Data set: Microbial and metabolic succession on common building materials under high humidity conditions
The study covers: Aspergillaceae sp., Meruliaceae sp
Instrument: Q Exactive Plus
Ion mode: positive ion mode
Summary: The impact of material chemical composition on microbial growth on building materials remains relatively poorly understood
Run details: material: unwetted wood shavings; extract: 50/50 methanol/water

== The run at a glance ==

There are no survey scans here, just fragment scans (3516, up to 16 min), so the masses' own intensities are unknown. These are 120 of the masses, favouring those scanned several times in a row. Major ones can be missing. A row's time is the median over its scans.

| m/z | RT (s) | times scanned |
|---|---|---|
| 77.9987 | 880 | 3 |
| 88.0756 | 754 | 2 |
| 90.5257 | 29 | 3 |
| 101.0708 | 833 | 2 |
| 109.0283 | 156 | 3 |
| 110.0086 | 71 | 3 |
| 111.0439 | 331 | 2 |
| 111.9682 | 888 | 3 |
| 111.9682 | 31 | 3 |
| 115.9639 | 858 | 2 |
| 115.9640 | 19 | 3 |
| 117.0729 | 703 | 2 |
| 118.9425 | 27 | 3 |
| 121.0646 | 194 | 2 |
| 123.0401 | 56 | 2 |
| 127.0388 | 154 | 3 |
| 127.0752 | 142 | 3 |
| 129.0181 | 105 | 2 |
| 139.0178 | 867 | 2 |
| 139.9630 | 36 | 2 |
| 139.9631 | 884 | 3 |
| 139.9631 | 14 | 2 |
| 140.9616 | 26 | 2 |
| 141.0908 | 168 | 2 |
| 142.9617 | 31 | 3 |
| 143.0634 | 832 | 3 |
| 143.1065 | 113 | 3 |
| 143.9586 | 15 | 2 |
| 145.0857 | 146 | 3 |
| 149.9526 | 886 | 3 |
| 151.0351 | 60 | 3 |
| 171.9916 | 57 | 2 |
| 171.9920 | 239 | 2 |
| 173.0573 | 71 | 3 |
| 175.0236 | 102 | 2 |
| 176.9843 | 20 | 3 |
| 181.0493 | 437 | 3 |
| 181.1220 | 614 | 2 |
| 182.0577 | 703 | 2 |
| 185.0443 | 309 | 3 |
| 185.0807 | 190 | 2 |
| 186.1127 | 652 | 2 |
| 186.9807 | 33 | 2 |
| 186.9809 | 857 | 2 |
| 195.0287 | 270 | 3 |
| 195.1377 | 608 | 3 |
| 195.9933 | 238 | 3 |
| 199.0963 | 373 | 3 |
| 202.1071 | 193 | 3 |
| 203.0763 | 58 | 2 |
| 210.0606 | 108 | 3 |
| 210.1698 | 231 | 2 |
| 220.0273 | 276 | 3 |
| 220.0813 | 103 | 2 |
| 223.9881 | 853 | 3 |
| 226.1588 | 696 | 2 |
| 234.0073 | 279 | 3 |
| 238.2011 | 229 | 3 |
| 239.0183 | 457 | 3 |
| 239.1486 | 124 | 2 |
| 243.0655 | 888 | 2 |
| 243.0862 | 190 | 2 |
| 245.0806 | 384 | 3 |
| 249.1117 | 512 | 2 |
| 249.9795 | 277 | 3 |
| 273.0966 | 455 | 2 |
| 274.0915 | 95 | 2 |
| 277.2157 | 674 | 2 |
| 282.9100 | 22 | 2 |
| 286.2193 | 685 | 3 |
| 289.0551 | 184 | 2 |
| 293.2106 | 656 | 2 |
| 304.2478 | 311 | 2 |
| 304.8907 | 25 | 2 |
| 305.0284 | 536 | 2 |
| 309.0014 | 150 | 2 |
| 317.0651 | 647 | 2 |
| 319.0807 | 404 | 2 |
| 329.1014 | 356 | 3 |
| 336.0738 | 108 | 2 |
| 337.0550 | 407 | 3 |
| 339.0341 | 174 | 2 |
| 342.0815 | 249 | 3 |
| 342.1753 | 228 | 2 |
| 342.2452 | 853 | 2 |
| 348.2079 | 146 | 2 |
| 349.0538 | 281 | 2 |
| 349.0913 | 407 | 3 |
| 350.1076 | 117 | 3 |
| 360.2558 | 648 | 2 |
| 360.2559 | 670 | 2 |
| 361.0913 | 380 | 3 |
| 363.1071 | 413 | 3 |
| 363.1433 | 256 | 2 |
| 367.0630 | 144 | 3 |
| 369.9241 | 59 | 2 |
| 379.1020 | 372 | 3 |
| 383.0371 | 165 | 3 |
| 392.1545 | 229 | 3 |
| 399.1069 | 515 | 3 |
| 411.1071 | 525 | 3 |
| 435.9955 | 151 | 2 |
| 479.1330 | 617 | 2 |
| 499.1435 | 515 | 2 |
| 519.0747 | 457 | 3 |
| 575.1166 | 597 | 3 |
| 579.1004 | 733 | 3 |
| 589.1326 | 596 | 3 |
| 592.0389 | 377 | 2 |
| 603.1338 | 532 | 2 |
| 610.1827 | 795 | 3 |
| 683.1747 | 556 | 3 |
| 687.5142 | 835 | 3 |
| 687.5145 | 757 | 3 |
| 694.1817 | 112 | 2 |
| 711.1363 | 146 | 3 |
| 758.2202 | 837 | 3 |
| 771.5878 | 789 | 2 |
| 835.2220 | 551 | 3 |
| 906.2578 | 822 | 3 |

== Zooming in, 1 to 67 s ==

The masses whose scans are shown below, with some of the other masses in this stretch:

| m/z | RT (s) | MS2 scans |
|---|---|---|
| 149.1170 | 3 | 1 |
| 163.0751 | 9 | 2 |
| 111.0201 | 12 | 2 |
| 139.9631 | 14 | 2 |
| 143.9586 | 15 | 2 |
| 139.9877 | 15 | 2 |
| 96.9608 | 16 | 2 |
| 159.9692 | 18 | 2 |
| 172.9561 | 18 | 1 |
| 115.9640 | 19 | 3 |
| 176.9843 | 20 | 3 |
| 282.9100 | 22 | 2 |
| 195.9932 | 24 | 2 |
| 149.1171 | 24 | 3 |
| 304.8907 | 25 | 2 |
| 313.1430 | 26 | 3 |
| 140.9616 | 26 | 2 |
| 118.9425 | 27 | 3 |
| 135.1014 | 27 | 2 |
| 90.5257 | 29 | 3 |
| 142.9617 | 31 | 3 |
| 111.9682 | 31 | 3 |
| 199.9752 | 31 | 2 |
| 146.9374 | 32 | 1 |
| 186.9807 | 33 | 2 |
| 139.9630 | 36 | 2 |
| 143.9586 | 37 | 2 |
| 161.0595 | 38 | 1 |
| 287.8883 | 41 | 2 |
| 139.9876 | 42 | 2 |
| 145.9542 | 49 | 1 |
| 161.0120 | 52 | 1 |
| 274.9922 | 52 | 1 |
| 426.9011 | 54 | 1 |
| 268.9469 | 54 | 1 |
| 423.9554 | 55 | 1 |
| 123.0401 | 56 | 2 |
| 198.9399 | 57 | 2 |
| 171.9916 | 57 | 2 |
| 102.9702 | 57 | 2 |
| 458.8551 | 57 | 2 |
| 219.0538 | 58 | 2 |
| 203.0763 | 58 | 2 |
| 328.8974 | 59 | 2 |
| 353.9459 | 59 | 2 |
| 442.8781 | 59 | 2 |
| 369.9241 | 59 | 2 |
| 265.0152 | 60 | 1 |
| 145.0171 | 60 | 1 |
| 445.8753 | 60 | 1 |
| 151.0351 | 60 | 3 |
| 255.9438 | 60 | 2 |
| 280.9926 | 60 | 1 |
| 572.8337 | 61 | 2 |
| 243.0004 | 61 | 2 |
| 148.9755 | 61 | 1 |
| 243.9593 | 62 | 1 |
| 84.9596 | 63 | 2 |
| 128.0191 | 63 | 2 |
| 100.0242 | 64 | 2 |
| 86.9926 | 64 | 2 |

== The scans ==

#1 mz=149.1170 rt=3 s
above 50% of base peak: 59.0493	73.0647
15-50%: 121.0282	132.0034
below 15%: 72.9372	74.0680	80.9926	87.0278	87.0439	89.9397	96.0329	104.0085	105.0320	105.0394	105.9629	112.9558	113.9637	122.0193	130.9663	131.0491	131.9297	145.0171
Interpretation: Fragments: 73.0647 C4H9O+, 59.0493 C3H7O+. Likely formula C7H16O3 ([M+H]+, ion C7H17O3+).
Possible structures for C7H16O3 [M+H]+ (probability):
1-(1-methoxypropan-2-yloxy)propan-2-ol, COCC(C)OCC(C)O: 0.08
2-(2-methoxypropoxy)propan-1-ol, COC(C)COC(C)CO: 0.03
1-(2-methoxypropoxy)propan-2-ol, COC(C)COCC(C)O: 0.03
not listed: 0.86

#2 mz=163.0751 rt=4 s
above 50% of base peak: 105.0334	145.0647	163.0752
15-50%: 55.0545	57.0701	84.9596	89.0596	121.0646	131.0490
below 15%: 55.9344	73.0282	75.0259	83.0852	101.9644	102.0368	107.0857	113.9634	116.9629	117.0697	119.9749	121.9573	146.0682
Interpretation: Ion formula C10H11O2+; adduct and structure open.

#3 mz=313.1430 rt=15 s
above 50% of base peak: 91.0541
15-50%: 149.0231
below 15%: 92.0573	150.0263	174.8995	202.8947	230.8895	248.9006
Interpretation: [M+H]+ of C19H20O4: Benzyl butyl phthalate, CCCCOC(=O)c1ccccc1C(=O)OCc1ccccc1, or an isomer much like it. Likely class: Benzene and substituted derivatives.
Possible structures for C19H20O4 [M+H]+ (probability):
Benzyl butyl phthalate, CCCCOC(=O)c1ccccc1C(=O)OCc1ccccc1: 0.47
not listed: 0.53

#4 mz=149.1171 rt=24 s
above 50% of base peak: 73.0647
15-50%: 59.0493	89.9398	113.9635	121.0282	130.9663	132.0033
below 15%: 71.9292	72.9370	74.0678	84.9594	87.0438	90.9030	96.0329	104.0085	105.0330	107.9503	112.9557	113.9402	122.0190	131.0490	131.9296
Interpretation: Assigned product ions: 73.0647 C4H9O+, 59.0493 C3H7O+. Likely formula C7H16O3 ([M+H]+, ion C7H17O3+). Likely class: Organooxygen compounds.

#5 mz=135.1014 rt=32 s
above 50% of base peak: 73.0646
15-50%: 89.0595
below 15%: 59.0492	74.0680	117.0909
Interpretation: Ion formula C6H15O3+; adduct and structure open. Likely class: Organooxygen compounds.

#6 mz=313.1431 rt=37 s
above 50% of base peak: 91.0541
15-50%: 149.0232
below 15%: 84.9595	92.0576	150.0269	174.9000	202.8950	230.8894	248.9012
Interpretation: Assigned product ions: 149.0232 C8H5O3+, 91.0541 C7H7+. [M+H]+ of C19H20O4: Benzyl butyl phthalate, CCCCOC(=O)c1ccccc1C(=O)OCc1ccccc1, or an isomer much like it.
Possible structures for C19H20O4 [M+H]+ (probability):
Benzyl butyl phthalate, CCCCOC(=O)c1ccccc1C(=O)OCc1ccccc1: 0.47
not listed: 0.53

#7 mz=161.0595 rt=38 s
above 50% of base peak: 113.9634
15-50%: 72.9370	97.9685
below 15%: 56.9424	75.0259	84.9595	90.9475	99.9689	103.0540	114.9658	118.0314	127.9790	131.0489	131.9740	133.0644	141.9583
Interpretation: Tentative composition C10H9O2+. Much of the strong signal is not assigned to this ion.

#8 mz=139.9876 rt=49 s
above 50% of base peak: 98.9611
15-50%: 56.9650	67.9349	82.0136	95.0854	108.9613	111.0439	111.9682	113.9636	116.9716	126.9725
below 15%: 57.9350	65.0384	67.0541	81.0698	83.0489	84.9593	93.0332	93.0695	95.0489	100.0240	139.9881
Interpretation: Reads as inorganic or metal-containing ion. A better scan would help confirm this.

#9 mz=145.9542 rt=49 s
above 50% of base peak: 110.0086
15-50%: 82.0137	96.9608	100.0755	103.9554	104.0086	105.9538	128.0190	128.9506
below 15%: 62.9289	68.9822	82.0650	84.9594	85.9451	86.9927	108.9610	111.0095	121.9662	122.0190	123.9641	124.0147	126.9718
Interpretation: Reads as inorganic or metal-containing ion. A better scan would help confirm this.

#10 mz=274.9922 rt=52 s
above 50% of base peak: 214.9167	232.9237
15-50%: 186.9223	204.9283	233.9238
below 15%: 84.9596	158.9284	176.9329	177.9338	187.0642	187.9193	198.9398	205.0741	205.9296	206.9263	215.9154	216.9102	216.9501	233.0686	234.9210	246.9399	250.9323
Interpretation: Reads as inorganic or metal-containing ion.

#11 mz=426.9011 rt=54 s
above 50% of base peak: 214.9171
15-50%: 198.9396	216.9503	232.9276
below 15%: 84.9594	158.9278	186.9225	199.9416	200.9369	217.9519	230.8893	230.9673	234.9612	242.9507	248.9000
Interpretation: Reads as inorganic or metal-containing ion.

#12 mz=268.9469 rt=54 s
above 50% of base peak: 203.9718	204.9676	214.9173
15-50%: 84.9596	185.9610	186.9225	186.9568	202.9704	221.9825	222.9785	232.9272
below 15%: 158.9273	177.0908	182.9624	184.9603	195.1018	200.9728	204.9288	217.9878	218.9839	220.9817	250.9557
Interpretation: Reads as inorganic or metal-containing ion.

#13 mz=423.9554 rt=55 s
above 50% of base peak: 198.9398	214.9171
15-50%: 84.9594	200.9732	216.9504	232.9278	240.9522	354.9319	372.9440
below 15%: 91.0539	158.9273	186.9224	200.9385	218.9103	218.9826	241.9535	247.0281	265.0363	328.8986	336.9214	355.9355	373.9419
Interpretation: Reads as inorganic or metal-containing ion.

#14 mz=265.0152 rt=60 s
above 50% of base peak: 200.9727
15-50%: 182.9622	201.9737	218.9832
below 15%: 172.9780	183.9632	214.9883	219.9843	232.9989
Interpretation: Reads as inorganic or metal-containing ion.

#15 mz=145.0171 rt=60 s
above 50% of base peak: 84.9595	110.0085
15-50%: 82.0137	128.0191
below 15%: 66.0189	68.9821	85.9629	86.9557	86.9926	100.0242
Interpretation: Probably not a sample metabolite as such: magnesium adduct ion, MgC4H9O2S+.

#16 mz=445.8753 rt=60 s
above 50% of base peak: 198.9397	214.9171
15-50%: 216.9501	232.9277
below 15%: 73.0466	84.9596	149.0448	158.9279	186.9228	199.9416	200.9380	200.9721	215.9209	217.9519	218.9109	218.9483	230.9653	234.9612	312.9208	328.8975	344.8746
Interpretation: Reads as inorganic or metal-containing ion.

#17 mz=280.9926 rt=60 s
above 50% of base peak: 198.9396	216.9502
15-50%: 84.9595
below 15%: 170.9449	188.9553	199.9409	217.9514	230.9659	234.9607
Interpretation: Reads as inorganic or metal-containing ion.

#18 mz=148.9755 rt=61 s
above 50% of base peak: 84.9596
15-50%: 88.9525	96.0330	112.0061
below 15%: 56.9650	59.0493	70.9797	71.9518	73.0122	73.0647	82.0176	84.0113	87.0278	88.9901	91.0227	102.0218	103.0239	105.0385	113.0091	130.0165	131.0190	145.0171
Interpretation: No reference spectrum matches. No formula scored well. Neutral losses: CH2O2 + H2O to 84.9596.

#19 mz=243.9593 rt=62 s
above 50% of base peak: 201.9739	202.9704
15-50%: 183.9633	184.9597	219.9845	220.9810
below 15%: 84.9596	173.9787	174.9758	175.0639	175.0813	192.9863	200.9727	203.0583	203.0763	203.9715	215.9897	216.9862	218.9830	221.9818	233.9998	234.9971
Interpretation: Reads as inorganic or metal-containing ion.

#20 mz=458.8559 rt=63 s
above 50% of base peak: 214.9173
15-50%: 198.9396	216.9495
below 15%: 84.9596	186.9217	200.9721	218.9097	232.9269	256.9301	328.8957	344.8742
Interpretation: Reads as inorganic or metal-containing ion.

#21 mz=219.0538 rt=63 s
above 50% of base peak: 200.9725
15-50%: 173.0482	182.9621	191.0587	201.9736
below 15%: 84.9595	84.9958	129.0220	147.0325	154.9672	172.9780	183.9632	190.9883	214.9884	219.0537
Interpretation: Probably not a sample metabolite as such: calcium adduct ion, CaC8H14NO2Na+. A better scan would help confirm this.

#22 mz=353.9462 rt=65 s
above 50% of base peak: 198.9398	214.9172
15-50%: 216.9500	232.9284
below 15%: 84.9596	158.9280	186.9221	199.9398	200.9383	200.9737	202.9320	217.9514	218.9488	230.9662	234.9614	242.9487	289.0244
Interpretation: Reads as inorganic or metal-containing ion.

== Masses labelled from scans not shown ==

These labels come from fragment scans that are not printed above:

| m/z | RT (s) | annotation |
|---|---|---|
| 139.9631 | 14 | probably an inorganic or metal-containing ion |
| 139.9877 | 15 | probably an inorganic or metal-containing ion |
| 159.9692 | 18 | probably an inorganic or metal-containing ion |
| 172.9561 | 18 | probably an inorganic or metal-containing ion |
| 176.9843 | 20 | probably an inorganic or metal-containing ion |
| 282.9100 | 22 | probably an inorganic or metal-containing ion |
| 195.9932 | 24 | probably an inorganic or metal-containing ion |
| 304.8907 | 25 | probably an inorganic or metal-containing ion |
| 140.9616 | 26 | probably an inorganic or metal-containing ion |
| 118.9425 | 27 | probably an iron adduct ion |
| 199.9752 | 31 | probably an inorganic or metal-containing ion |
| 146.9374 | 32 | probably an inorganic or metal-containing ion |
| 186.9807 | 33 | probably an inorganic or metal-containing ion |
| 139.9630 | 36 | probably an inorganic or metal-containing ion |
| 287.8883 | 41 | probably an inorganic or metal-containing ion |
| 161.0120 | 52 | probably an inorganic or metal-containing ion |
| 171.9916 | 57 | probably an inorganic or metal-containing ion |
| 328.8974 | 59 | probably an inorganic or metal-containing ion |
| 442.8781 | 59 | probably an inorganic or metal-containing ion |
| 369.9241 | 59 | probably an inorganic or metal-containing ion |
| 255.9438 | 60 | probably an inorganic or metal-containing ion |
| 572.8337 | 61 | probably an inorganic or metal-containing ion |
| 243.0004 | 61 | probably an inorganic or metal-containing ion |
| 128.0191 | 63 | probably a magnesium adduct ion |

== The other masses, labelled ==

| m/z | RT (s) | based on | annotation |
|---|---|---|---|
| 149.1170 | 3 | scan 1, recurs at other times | probably C7H16O3 [M+H]+ (perhaps background, or a peak's tail) |
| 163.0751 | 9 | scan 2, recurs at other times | C10H11O2+ (perhaps background, or a peak's tail) |
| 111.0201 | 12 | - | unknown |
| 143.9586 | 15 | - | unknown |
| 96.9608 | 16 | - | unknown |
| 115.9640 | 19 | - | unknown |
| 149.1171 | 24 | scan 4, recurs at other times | probably C7H16O3 [M+H]+ (perhaps background, or a peak's tail) |
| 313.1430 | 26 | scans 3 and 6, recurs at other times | Benzyl butyl phthalate or an isomer, C19H20O4 [M+H]+, usually a lab contaminant (perhaps background, or a peak's tail) |
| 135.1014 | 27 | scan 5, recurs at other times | C6H15O3+ (perhaps background, or a peak's tail) |
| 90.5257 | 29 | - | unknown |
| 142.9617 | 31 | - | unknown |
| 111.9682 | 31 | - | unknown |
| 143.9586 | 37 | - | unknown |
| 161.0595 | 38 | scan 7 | tentatively C10H9O2+ (the spectrum may be mixed) |
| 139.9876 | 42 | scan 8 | probably an inorganic or metal-containing ion |
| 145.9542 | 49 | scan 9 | probably an inorganic or metal-containing ion |
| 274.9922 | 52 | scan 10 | probably an inorganic or metal-containing ion |
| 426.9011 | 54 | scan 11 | probably an inorganic or metal-containing ion |
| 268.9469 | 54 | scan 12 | probably an inorganic or metal-containing ion |
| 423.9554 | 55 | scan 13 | probably an inorganic or metal-containing ion |
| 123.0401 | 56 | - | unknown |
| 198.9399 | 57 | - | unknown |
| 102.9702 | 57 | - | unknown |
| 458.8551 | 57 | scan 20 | probably an inorganic or metal-containing ion |
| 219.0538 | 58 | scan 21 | probably a calcium adduct ion |
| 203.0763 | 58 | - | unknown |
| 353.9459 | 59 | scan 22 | probably an inorganic or metal-containing ion |
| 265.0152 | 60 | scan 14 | probably an inorganic or metal-containing ion |
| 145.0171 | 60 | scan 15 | probably a magnesium adduct ion |
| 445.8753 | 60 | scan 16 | probably an inorganic or metal-containing ion |
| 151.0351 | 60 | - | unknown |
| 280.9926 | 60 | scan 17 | probably an inorganic or metal-containing ion |
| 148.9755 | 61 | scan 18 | unknown |
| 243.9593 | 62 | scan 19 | probably an inorganic or metal-containing ion |
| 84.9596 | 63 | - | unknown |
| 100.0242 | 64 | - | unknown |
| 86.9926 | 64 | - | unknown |